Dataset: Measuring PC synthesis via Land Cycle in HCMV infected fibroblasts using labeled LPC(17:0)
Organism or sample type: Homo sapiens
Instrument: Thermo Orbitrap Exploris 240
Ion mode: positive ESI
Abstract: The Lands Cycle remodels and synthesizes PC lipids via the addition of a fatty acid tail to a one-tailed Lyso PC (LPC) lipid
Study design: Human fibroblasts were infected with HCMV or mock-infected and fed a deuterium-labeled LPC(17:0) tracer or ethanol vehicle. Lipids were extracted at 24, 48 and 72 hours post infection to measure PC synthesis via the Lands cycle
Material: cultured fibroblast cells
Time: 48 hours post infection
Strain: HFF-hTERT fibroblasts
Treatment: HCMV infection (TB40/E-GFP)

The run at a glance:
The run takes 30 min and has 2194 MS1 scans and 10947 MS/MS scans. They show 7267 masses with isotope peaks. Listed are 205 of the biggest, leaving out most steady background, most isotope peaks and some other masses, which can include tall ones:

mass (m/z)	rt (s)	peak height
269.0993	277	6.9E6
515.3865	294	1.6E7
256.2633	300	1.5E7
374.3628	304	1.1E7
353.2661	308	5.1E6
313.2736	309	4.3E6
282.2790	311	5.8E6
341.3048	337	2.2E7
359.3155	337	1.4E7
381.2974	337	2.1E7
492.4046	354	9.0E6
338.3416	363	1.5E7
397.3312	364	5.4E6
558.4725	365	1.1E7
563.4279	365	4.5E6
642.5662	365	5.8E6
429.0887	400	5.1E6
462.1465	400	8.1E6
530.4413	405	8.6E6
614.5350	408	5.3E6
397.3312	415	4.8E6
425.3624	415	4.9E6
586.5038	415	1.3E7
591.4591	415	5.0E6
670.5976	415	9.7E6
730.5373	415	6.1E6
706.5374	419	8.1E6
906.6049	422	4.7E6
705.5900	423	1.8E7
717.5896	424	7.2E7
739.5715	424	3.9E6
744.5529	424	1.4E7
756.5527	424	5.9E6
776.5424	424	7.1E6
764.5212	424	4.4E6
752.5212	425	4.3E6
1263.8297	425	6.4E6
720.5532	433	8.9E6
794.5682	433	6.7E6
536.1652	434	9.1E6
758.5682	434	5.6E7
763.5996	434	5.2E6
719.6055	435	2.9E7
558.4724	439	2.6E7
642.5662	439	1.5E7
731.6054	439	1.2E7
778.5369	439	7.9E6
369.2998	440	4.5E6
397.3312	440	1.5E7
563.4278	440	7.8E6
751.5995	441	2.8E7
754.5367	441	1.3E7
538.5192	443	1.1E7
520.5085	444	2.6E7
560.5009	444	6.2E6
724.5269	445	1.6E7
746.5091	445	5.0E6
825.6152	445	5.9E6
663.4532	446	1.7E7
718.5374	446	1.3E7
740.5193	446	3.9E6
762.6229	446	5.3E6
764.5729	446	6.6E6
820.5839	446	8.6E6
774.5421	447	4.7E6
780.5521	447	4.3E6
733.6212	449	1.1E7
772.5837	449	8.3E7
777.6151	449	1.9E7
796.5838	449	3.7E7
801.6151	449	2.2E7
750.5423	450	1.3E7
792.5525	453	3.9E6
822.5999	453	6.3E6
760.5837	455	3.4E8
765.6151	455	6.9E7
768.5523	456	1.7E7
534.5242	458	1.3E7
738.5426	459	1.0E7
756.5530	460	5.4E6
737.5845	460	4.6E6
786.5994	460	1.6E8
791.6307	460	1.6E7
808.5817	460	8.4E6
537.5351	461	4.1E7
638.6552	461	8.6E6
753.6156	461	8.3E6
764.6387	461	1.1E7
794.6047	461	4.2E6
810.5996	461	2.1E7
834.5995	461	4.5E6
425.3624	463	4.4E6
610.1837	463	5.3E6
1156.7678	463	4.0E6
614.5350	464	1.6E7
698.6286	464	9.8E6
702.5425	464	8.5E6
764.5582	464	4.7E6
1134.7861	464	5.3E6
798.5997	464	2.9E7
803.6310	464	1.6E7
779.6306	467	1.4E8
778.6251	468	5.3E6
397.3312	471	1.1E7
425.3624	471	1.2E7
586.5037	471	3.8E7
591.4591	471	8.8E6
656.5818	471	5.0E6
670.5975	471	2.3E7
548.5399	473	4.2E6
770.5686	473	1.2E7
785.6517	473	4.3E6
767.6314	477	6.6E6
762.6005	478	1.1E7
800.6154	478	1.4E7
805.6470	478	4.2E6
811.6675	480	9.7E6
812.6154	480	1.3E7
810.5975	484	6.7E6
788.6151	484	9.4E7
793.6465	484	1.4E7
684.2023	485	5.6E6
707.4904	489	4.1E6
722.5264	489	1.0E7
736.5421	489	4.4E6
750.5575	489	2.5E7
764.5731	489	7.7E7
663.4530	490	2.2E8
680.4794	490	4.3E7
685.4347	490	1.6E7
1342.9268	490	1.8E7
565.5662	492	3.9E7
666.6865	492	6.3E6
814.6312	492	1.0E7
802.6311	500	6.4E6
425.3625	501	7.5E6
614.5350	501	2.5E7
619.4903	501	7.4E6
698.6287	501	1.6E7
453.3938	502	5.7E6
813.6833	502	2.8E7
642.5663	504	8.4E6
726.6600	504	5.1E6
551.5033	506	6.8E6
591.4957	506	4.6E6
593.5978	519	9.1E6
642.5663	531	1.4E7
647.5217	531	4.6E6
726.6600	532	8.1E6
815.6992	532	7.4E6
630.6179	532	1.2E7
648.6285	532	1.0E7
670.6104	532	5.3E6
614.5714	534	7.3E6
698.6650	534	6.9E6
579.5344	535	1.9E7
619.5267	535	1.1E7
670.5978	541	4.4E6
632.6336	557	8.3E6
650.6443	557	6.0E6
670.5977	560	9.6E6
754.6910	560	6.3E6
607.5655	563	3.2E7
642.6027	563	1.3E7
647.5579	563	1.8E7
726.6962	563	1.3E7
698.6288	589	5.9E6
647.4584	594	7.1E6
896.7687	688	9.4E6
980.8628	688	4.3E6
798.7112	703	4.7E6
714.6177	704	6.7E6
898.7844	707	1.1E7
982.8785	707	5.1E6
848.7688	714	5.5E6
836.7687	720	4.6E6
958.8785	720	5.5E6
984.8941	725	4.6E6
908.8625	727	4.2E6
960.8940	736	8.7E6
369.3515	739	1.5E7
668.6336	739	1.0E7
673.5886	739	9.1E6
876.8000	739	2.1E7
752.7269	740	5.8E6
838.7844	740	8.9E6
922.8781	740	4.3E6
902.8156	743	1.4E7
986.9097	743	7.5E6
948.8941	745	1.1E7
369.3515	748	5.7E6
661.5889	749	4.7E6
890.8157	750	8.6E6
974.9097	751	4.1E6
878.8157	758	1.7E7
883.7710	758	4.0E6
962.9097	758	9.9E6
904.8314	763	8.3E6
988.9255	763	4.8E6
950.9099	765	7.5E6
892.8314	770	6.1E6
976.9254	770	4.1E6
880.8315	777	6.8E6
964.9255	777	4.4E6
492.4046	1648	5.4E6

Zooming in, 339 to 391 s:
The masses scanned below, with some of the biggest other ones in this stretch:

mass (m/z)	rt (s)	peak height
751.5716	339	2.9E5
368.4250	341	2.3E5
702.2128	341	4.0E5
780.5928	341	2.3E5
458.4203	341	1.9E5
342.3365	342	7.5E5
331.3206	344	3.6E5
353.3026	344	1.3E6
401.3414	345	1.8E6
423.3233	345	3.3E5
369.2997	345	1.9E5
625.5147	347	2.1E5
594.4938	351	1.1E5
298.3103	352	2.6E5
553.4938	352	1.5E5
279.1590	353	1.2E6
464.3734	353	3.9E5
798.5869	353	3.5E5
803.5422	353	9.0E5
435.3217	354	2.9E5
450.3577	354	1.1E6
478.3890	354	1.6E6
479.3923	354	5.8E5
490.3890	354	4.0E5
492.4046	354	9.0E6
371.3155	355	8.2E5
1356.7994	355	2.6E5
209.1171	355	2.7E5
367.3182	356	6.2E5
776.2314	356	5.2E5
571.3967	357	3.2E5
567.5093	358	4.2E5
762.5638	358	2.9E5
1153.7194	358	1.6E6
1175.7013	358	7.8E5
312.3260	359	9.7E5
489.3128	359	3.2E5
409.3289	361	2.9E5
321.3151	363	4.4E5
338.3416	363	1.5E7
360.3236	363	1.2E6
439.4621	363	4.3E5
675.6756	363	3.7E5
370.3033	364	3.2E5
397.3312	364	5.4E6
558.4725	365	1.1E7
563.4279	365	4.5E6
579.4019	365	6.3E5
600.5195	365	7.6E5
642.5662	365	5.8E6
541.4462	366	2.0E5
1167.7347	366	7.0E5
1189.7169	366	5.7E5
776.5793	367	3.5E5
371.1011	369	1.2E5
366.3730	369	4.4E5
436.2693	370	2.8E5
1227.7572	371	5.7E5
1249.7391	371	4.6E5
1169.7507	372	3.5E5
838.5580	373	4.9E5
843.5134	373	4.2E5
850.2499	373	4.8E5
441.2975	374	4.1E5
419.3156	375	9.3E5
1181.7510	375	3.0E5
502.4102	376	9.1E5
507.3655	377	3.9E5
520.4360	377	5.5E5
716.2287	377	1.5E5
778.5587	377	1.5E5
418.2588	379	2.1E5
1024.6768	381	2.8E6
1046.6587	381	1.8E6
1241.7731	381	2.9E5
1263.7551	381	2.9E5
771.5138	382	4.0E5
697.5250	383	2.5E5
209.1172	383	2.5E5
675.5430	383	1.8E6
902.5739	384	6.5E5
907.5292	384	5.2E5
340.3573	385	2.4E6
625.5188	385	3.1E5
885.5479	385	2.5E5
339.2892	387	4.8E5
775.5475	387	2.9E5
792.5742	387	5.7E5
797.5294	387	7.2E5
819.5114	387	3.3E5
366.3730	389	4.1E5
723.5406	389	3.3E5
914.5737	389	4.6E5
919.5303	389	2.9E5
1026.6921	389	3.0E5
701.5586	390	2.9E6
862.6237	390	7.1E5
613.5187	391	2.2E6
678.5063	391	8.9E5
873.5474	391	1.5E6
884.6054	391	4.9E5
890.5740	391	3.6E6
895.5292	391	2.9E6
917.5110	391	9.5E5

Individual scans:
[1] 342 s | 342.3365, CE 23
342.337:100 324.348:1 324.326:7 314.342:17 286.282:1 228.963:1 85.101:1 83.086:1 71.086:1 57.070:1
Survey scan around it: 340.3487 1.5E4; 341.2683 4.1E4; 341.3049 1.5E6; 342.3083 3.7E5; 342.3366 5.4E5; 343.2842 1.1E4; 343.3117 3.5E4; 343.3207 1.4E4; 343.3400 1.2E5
C21H44NO2+; most likely C21H43NO2 as [M+H]+. No structure assigned. Estimated probability 0.87.
Annotated peaks:
  57.070 = C4H9+
  71.086 = C5H11+
  85.101 = C6H13+
  314.342 = C20H44NO+ (CO lost)
  324.326 = C21H42NO+ (H2O lost)
  342.337 = C21H44NO2+ (precursor)

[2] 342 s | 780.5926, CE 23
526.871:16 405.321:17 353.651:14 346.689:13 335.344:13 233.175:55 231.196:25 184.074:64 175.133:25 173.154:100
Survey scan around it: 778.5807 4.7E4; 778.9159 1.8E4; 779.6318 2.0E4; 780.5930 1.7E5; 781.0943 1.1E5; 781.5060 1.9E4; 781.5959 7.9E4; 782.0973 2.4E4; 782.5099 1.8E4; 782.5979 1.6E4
Precursor ion composition C45H83NO7P+; no structure assigned.
Annotated peaks:
  173.154 = C10H21O2+
  175.133 = C9H19O3+
  184.074 = C5H15NO4P+
  231.196 = C13H27O3+
  233.175 = C12H25O4+

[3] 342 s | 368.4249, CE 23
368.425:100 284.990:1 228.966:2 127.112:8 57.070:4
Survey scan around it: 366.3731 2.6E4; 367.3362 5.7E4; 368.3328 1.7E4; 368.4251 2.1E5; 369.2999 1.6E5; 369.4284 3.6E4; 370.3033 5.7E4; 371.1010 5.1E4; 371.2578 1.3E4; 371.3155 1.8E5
Tentative composition C25H54N+. A better scan would help confirm this.

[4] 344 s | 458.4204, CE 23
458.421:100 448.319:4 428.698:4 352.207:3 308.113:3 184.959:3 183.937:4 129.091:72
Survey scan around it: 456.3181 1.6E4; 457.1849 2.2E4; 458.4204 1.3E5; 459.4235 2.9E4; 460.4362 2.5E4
Tentative composition C27H56NO4+. Estimated probability 0.52. Likely class: Fatty Acyls.
Annotated peaks:
  129.091 = C7H13O2+
  458.421 = C27H56NO4+ (precursor)

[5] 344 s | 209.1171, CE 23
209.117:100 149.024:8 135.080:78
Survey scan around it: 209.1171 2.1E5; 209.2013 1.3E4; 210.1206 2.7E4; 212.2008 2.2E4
Composition C12H17O3+; not identified further. Estimated probability 0.99.
Annotated peaks:
  135.080 = C9H11O+ (C3H6O2 lost)
  209.117 = C12H17O3+ (precursor)

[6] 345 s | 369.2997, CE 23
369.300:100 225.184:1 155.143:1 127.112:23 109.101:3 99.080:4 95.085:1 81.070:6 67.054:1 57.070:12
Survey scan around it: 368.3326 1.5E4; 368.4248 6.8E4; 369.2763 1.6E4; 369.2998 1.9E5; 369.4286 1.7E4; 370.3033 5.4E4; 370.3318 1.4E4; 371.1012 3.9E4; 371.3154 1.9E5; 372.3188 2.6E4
Tentative composition C22H41O4+.
Annotated peaks:
  57.070 = C4H9+
  81.070 = C6H9+
  99.080 = C6H11O+
  109.101 = C8H13+
  127.112 = C8H15O+
  155.143 = C10H19O+
  225.184 = C14H25O2+ (C8H16O2 lost)
  369.300 = C22H41O4+ (precursor)

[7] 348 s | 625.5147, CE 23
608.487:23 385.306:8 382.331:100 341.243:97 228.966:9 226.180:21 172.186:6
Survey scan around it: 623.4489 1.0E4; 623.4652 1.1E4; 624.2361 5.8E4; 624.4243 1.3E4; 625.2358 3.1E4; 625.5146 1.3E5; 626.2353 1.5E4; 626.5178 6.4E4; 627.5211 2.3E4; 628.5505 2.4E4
Formula only (level 4): ion C36H69N2O6+; adduct uncertain.
Annotated peaks:
  226.180 = C13H24NO2+
  341.243 = C18H33N2O4+
  382.331 = C23H44NO3+
  385.306 = C21H41N2O4+
  608.487 = C36H66NO6+ (NH3 lost)

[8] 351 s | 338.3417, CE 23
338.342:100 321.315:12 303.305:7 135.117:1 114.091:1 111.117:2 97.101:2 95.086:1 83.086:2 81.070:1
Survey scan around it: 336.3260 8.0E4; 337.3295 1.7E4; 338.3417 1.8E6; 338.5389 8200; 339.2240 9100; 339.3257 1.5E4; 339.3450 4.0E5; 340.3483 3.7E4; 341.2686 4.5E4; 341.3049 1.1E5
C22H44NO+; most likely C22H43NO as [M+H]+. No structure assigned. Estimated probability 1.00. Likely class: Fatty Acyls.
Annotated peaks:
  81.070 = C6H9+
  83.086 = C6H11+
  95.086 = C7H11+
  97.101 = C7H13+
  111.117 = C8H15+
  114.091 = C6H12NO+
  135.117 = C10H15+
  303.305 = C22H39+ (H2O + NH3 lost)
  321.315 = C22H41O+ (NH3 lost)
  338.342 = C22H44NO+ (precursor)

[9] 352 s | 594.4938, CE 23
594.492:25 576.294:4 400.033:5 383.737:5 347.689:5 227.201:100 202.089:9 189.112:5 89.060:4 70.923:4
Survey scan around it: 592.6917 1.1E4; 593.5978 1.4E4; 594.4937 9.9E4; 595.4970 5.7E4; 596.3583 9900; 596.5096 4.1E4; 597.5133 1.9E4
Ranked ion formulas (unconfirmed): C32H68NO8+, score 0.72. If right, neutral C32H64O8, [M+NH4]+. Assuming C32H68NO8+: fragment formulas: 227.201 C14H27O2+, 189.112 C9H17O4+.

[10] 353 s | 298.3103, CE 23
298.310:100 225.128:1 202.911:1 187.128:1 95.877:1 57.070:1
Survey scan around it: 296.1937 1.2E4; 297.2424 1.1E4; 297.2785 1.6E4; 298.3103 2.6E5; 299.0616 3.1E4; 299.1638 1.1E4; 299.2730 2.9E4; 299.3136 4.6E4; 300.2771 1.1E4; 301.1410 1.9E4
Composition C19H40NO+; not identified further.

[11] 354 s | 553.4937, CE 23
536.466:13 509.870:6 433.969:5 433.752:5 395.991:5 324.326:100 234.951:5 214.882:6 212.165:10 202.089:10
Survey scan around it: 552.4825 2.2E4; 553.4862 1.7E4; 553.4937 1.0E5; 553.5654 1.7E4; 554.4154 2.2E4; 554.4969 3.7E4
Tentative composition C33H65N2O4+. Estimated probability 0.73.
Annotated peaks:
  212.165 = C12H22NO2+
  324.326 = C21H42NO+
  536.466 = C33H62NO4+ (NH3 lost)

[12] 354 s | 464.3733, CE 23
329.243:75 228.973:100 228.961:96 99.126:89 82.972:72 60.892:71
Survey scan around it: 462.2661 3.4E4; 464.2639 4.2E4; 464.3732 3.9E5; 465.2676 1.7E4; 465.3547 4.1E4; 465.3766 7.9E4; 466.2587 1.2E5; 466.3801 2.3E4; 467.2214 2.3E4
Tentative composition C28H50NO4+. A better scan would help confirm this. Some main peaks are unassigned, so the spectrum may be mixed.

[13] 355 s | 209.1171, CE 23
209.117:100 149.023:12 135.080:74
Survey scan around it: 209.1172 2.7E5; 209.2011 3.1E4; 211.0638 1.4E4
Composition C12H17O3+; not identified further. Estimated probability 0.99.
Annotated peaks:
  135.080 = C9H11O+ (C3H6O2 lost)
  209.117 = C12H17O3+ (precursor)

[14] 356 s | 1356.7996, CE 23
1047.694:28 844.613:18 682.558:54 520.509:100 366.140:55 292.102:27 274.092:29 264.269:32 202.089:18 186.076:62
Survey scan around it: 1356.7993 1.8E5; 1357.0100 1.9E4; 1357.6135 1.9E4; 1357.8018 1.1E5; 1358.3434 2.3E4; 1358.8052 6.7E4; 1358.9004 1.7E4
Composition C65H118N3O26+; not identified further. Estimated probability 0.96. Likely class: Sphingolipids.
Annotated peaks:
  186.076 = C8H12NO4+
  264.269 = C18H34N+
  274.092 = C11H16NO7+
  292.102 = C11H18NO8+
  366.140 = C14H24NO10+
  1047.694 = C54H99N2O17+

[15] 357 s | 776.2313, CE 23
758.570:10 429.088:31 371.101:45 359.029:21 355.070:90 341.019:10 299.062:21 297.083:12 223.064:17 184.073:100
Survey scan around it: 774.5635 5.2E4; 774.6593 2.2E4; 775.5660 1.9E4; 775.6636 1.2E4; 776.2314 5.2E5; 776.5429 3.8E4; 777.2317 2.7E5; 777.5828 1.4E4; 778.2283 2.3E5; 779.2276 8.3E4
Likely siloxane background ion. Estimated probability 0.95.

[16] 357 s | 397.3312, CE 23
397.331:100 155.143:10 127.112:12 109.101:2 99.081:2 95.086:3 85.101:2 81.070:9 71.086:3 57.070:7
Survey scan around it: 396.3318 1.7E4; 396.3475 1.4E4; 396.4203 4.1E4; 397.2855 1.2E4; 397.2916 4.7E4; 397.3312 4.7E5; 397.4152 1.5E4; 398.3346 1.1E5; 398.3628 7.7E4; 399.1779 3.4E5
Composition C24H45O4+; not identified further. Estimated probability 0.99. Likely class: Fatty Acyls.
Annotated peaks:
  57.070 = C4H9+
  71.086 = C5H11+
  81.070 = C6H9+
  85.101 = C6H13+
  95.086 = C7H11+
  99.081 = C6H11O+
  109.101 = C8H13+
  127.112 = C8H15O+
  155.143 = C10H19O+
  397.331 = C24H45O4+ (precursor)

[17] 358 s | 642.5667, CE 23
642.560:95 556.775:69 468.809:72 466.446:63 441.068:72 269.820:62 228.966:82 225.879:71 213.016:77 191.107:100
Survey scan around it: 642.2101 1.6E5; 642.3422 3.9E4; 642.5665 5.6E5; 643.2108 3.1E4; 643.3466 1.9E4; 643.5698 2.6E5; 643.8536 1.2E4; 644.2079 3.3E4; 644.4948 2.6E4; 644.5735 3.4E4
Likely inorganic or metal-containing ion. Estimated probability 0.65.

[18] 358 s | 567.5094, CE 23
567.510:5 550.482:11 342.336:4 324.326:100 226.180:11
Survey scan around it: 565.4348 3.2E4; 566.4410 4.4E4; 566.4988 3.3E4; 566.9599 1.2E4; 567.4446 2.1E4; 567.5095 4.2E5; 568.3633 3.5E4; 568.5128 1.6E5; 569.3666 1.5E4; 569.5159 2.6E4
Tentative composition C34H67N2O4+. Estimated probability 0.77.
Annotated peaks:
  226.180 = C13H24NO2+
  324.326 = C21H42NO+
  342.336 = C21H44NO2+
  550.482 = C34H64NO4+ (NH3 lost)
  567.510 = C34H67N2O4+ (precursor)

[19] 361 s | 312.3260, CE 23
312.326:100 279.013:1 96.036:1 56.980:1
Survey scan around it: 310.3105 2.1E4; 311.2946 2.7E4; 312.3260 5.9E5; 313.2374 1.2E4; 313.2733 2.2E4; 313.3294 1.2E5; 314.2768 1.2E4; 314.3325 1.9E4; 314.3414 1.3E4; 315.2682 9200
Tentative composition C20H42NO+. A better scan would help confirm this.

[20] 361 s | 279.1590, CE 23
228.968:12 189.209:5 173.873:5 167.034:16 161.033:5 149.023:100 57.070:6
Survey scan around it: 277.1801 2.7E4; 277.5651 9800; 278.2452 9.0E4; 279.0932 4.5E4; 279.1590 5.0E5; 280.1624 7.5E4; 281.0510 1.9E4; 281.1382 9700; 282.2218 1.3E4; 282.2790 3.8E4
Tentatively MEHP, CCCCC(CC)COC(=O)c1ccccc1C(=O)O or a related isomer (C16H22O4, [M+H]+). Estimated probability 0.65. Likely class: Benzene and substituted derivatives.
Annotated peaks:
  57.070 = C4H9+
  149.023 = C8H5O3+ (C8H18O lost)
  167.034 = C8H7O4+ (C8H16 lost)
Candidates for C16H22O4 [M+H]+, with the chance of each:
  MEHP, CCCCC(CC)COC(=O)c1ccccc1C(=O)O 0.33
  Octyl hydrogen phthalate, CCCCCCCCOC(=O)c1ccccc1C(=O)O 0.04
  none of these 0.63

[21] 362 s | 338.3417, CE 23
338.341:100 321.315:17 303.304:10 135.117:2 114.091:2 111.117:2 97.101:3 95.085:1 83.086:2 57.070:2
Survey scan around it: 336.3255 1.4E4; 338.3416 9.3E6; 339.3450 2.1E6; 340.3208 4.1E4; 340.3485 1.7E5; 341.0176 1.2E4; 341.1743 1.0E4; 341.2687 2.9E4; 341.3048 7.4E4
C22H44NO+; most likely C22H43NO as [M+H]+. No structure assigned. Estimated probability 1.00. Likely class: Fatty Acyls.
Annotated peaks:
  57.070 = C4H9+
  83.086 = C6H11+
  95.085 = C7H11+
  97.101 = C7H13+
  111.117 = C8H15+
  114.091 = C6H12NO+
  135.117 = C10H15+
  303.304 = C22H39+ (H2O + NH3 lost)
  321.315 = C22H41O+ (NH3 lost)
  338.341 = C22H44NO+ (precursor)

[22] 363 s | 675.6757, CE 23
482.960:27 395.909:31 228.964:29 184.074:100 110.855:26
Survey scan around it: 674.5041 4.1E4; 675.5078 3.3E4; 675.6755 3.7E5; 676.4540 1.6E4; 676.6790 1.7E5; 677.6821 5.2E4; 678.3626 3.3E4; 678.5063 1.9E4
Likely inorganic or metal-containing ion. Estimated probability 0.65.

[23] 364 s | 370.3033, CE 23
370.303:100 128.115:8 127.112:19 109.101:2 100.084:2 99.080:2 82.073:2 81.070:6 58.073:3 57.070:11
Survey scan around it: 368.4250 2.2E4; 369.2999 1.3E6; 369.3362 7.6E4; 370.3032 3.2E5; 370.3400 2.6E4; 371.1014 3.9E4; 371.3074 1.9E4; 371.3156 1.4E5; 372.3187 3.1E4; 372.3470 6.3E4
Tentative composition C22H41O4+.

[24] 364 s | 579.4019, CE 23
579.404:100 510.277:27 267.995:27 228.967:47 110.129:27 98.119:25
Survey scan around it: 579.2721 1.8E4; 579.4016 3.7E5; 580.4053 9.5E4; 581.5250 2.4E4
Composition C32H60KO6+; not identified further. This ion alone may not settle the call.

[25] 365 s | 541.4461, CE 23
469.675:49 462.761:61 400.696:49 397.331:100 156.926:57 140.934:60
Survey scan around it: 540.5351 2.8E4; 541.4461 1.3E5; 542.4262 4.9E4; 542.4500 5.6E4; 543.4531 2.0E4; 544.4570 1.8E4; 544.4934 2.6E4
Comes out with scan 24, and together they fit one molecule, C32H60O6, as [M+K]+ there and [M+H]+ here. So this ion is probably C32H61O6+.

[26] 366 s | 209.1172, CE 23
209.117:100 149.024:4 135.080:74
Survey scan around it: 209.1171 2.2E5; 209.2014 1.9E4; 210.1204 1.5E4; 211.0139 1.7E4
Composition C12H17O3+; not identified further. Estimated probability 0.99.
Annotated peaks:
  135.080 = C9H11O+ (C3H6O2 lost)
  209.117 = C12H17O3+ (precursor)

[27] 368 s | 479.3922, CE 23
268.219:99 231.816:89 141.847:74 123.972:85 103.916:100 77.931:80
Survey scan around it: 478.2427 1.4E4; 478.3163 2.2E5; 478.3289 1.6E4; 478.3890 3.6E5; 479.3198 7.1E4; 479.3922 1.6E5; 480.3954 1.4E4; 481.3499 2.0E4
Tentative composition C29H52NO4+. What was isolated is the M+1 isotope of that ion.

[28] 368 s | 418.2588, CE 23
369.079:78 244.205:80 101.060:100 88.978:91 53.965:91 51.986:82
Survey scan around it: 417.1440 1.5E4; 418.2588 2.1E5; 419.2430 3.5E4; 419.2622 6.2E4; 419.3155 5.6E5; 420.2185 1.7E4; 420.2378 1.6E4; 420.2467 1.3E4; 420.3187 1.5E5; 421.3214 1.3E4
Tentative composition C24H36NO5+.

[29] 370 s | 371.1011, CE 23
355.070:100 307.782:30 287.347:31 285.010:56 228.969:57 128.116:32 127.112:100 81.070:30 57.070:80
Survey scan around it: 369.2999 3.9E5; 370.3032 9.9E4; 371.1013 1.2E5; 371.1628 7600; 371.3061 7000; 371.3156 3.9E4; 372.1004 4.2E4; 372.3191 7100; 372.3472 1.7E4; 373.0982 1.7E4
Likely siloxane background ion. Estimated probability 0.95.

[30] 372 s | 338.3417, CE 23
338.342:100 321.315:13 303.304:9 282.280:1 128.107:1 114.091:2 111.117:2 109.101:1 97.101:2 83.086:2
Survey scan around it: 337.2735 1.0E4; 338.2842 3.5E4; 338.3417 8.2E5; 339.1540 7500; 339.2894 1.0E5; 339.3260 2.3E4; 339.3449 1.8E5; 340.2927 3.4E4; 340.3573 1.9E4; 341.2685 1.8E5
C22H44NO+; most likely C22H43NO as [M+H]+. No structure assigned. Estimated probability 1.00. Likely class: Fatty Acyls.
Annotated peaks:
  83.086 = C6H11+
  97.101 = C7H13+
  109.101 = C8H13+
  111.117 = C8H15+
  114.091 = C6H12NO+
  128.107 = C7H14NO+
  282.280 = C18H36NO+ (C4H8 lost)
  303.304 = C22H39+ (H2O + NH3 lost)
  321.315 = C22H41O+ (NH3 lost)
  338.342 = C22H44NO+ (precursor)

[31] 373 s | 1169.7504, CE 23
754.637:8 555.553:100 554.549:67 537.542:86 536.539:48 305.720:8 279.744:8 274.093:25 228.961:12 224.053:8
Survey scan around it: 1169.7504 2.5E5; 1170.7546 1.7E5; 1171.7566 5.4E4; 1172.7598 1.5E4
Tentative composition C58H109N2O21+. Some main peaks are unassigned, so the spectrum may be mixed.

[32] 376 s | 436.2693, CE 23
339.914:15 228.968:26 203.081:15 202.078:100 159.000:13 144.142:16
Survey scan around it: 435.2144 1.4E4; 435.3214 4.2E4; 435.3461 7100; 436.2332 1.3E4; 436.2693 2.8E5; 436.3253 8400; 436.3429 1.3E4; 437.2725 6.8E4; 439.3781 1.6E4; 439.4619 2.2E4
Tentative composition C24H38NO6+. This ion alone may not settle the call. Estimated probability 0.66.
Annotated peaks:
  202.078 = C16H10+•

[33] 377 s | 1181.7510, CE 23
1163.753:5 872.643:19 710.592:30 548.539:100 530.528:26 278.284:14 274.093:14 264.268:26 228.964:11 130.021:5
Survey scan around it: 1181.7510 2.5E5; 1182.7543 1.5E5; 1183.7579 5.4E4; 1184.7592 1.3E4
C59H109N2O21+; most likely C59H108N2O21 as [M+H]+. No structure assigned. Some main peaks are unassigned, so the spectrum may be mixed.

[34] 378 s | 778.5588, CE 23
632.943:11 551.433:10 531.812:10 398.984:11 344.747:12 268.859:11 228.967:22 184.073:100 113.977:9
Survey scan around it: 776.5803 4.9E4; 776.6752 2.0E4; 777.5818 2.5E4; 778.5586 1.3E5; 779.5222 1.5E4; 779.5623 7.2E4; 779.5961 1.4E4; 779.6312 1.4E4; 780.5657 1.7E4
A weak lead: PS 35:0, C41H80NO10P, [M+H]+. Estimated probability 0.63.
Annotated peaks:
  184.073 = C5H15NO4P+

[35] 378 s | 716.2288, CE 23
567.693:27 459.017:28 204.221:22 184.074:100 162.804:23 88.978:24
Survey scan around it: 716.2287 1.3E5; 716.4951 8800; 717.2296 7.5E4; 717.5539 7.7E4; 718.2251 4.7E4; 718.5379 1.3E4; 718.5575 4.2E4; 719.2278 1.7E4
Ranked ion formulas (unconfirmed): C31H43NO16P+, score 0.18.

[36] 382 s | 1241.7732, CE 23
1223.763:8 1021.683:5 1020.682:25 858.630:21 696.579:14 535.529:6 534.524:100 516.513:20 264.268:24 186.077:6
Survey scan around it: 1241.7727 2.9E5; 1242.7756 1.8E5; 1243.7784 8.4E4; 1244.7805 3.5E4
Composition C61H113N2O23+; not identified further. Some main peaks are unassigned, so the spectrum may be mixed.

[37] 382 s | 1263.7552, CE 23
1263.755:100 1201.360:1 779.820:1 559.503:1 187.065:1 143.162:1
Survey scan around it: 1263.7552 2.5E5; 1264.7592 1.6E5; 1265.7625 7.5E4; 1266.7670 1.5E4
Tentative composition C61H112N2NaO23+. This ion alone may not settle the call.

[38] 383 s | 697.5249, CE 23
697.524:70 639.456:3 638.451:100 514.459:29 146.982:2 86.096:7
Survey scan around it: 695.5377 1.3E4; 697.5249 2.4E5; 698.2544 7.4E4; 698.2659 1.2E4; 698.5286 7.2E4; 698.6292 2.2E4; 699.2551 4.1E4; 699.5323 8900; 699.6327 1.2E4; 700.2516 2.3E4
Lipid SM 32:1;O2 (C37H75N2O6P, [M+Na]+); chains and positions are not fixed. Estimated probability 0.93.
Annotated peaks:
  86.096 = C5H12N+
  514.459 = C32H61NNaO2+ (C5H14NO4P lost)
  638.451 = C34H66NNaO6P+ (C3H9N lost)
  697.524 = C37H75N2NaO6P+ (precursor)

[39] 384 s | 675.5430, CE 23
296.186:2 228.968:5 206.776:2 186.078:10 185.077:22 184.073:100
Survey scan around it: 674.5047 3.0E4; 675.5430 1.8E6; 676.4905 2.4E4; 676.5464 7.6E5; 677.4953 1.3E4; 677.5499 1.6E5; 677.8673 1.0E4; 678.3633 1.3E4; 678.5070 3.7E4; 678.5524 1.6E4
Elutes with scan 38, and the two masses fit one molecule, C37H75N2O6P, as [M+Na]+ there and [M+H]+ here. sphingomyelin; SM 32:1;O2; C37H75N2O6P; [M+H]+.
Annotated peaks:
  184.073 = C5H15NO4P+

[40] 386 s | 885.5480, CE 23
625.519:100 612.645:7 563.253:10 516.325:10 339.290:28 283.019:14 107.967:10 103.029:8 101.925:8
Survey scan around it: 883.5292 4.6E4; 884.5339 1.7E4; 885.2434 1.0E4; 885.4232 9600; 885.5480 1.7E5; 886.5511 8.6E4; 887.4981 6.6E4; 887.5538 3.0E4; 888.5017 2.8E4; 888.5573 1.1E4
Lipid PI 38:5 (C47H81O13P, [M+H]+); chains and positions are not fixed. This ion alone may not settle the call. Estimated probability 0.91.
Annotated peaks:
  339.290 = C21H39O3+
  625.519 = C41H69O4+

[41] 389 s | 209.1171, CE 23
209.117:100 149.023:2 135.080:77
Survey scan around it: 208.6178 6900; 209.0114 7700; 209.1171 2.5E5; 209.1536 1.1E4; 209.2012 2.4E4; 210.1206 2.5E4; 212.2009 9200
C12H17O3+; most likely C12H16O3 as [M+H]+. No structure assigned. Estimated probability 0.84.
Annotated peaks:
  135.080 = C9H11O+ (C3H6O2 lost)
  209.117 = C12H17O3+ (precursor)

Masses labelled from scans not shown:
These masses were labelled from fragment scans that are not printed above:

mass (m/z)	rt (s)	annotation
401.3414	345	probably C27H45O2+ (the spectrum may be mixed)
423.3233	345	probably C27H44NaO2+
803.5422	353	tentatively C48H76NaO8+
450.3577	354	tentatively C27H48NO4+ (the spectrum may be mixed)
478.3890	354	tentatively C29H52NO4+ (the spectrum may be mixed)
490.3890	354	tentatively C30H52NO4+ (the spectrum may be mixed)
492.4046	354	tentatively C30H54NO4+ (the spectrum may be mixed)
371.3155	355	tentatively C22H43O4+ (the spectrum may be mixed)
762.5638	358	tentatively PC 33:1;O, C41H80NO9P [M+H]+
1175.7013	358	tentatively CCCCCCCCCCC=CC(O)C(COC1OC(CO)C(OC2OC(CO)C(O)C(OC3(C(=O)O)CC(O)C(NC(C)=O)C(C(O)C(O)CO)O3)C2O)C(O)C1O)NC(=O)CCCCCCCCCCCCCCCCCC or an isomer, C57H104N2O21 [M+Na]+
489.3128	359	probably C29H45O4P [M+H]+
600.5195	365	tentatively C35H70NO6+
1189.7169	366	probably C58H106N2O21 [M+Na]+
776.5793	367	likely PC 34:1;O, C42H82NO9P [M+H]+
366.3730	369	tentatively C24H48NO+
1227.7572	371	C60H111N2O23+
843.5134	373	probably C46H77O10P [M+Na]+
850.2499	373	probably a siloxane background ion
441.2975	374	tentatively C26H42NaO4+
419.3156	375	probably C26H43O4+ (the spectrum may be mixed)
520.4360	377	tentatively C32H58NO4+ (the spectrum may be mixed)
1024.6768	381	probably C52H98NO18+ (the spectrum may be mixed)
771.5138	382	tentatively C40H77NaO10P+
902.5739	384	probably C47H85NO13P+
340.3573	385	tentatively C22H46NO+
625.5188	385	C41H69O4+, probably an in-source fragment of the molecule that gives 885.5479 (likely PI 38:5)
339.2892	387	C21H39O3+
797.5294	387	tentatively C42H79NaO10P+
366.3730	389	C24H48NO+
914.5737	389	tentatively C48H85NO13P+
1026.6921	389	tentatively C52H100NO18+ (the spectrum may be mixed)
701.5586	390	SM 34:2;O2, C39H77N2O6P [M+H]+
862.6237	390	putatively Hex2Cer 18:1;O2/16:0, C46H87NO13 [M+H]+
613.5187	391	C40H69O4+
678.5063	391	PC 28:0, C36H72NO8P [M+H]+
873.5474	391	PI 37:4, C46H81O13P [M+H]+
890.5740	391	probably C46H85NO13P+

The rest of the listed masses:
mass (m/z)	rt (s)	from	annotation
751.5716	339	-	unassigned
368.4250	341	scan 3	tentatively C25H54N+
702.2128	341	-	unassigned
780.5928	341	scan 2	C45H83NO7P+
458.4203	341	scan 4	tentatively C27H56NO4+
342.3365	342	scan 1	probably C21H43NO2 [M+H]+
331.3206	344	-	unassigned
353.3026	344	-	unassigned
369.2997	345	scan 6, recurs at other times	tentatively C22H41O4+ (perhaps background, or a peak's tail)
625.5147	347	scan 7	C36H69N2O6+
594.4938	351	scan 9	unassigned
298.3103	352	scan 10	probably C19H40NO+
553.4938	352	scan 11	tentatively C33H65N2O4+
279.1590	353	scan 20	tentatively MEHP or an isomer, C16H22O4 [M+H]+, usually a lab contaminant
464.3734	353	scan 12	tentatively C28H50NO4+ (the spectrum may be mixed)
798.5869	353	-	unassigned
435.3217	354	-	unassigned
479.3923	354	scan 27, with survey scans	probably an isotope peak of 478.3890
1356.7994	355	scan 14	C65H118N3O26+
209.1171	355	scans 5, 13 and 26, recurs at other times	C12H17O3+ (perhaps background, or a peak's tail)
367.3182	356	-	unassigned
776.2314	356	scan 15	probably a siloxane background ion
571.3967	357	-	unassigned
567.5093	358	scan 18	tentatively C34H67N2O4+
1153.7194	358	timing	probably [M+H]+ of the molecule that gives 1175.7013 (C57H104N2O21)
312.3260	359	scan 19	tentatively C20H42NO+
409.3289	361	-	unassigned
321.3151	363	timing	probably [M+H-NH3]+ of the molecule that gives 338.3416 (C22H43NO)
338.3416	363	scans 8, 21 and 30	probably C22H43NO [M+H]+
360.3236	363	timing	probably [M+Na]+ of the molecule that gives 338.3416 (C22H43NO)
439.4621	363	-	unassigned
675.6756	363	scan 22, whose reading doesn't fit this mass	unassigned
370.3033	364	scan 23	perhaps an isotope peak of C22H41O4+
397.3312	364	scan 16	C24H45O4+
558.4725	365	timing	probably [M+NH4]+ of the molecule that gives 579.4019 (C32H60O6)
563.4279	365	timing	probably [M+Na]+ of the molecule that gives 579.4019 (C32H60O6)
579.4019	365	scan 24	probably C32H60KO6+, which with 541.4462, 563.4279 and 558.4725 fits [M+K]+ of C32H60O6
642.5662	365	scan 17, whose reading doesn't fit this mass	unassigned
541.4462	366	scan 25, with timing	probably [M+H]+ of the molecule that gives 579.4019 (C32H60O6)
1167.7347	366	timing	probably [M+H]+ of the molecule that gives 1189.7169 (C58H106N2O21)
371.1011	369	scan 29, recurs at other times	probably a siloxane background ion (perhaps background, or a peak's tail)
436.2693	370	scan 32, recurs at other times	tentatively C24H38NO6+ (perhaps background, or a peak's tail)
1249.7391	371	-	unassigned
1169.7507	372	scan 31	tentatively C58H109N2O21+ (the spectrum may be mixed)
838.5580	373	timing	probably [M+NH4]+ of the molecule that gives 843.5134 (C46H77O10P)
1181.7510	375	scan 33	probably C59H108N2O21 [M+H]+ (the spectrum may be mixed)
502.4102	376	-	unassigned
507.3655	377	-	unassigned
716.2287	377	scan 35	unassigned
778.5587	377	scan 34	tentatively PS 35:0, C41H80NO10P [M+H]+
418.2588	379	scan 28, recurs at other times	tentatively C24H36NO5+ (perhaps background, or a peak's tail)
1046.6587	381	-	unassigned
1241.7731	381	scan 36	probably C61H113N2O23+ (the spectrum may be mixed)
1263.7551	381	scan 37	tentatively C61H112N2NaO23+
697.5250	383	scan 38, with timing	probably [M+Na]+ of the molecule that gives 675.5430 (SM 32:1;O2)
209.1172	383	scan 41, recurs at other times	probably C12H16O3 [M+H]+ (perhaps background, or a peak's tail)
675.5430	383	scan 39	SM 32:1;O2, C37H75N2O6P [M+H]+
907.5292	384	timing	probably [M+Na]+ of the molecule that gives 885.5479 (likely PI 38:5)
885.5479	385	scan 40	likely PI 38:5, C47H81O13P [M+H]+
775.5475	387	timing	probably [M+H]+ of the molecule that gives 797.5294 (tentatively C42H79O10P)
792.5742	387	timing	probably [M+NH4]+ of the molecule that gives 797.5294 (tentatively C42H79O10P)
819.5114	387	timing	probably [M+2Na-H]+ of the molecule that gives 797.5294 (tentatively C42H79O10P)
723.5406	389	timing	probably [M+Na]+ of the molecule that gives 701.5586 (SM 34:2;O2)
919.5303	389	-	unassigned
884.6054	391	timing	probably [M+Na]+ of the molecule that gives 862.6237 (putatively Hex2Cer 18:1;O2/16:0)
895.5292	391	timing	probably [M+Na]+ of the molecule that gives 873.5474 (PI 37:4)
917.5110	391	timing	probably [M+2Na-H]+ of the molecule that gives 873.5474 (PI 37:4)

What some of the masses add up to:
- At 358 s, 2 masses probably come from one molecule, tentatively CCCCCCCCCCC=CC(O)C(COC1OC(CO)C(OC2OC(CO)C(O)C(OC3(C(=O)O)CC(O)C(NC(C)=O)C(C(O)C(O)CO)O3)C2O)C(O)C1O)NC(=O)CCCCCCCCCCCCCCCCCC or an isomer (C57H104N2O21): 1175.7013 [M+Na]+ and 1153.7194 [M+H]+.
- At 363 s, 3 masses probably come from one molecule, C22H43NO: 338.3416 [M+H]+, 360.3236 [M+Na]+ and 321.3151 [M+H-NH3]+.
- At 365 s, 4 masses probably come from one molecule, C32H60O6: 579.4019 [M+K]+, 541.4462 [M+H]+, 563.4279 [M+Na]+ and 558.4725 [M+NH4]+.
- At 366 s, 2 masses probably come from one molecule, C58H106N2O21: 1189.7169 [M+Na]+ and 1167.7347 [M+H]+.
- At 373 s, 2 masses probably come from one molecule, C46H77O10P: 843.5134 [M+Na]+ and 838.5580 [M+NH4]+.
- At 383 s, 2 masses probably come from one molecule, SM 32:1;O2 (C37H75N2O6P): 675.5430 [M+H]+ and 697.5250 [M+Na]+.
- At 385 s, 3 masses probably come from one molecule, likely PI 38:5 (C47H81O13P): 885.5479 [M+H]+, 907.5292 [M+Na]+ and 625.5188 fragment.
- At 387 s, 4 masses probably come from one molecule, C42H79O10P: 797.5294 [M+Na]+, 775.5475 [M+H]+, 792.5742 [M+NH4]+ and 819.5114 [M+2Na-H]+.
- At 390 s, 2 masses probably come from one molecule, SM 34:2;O2 (C39H77N2O6P): 701.5586 [M+H]+ and 723.5406 [M+Na]+.
- At 390 s, 2 masses probably come from one molecule, putatively Hex2Cer 18:1;O2/16:0 (C46H87NO13): 862.6237 [M+H]+ and 884.6054 [M+Na]+.
- At 391 s, 3 masses probably come from one molecule, PI 37:4 (C46H81O13P): 873.5474 [M+H]+, 895.5292 [M+Na]+ and 917.5110 [M+2Na-H]+.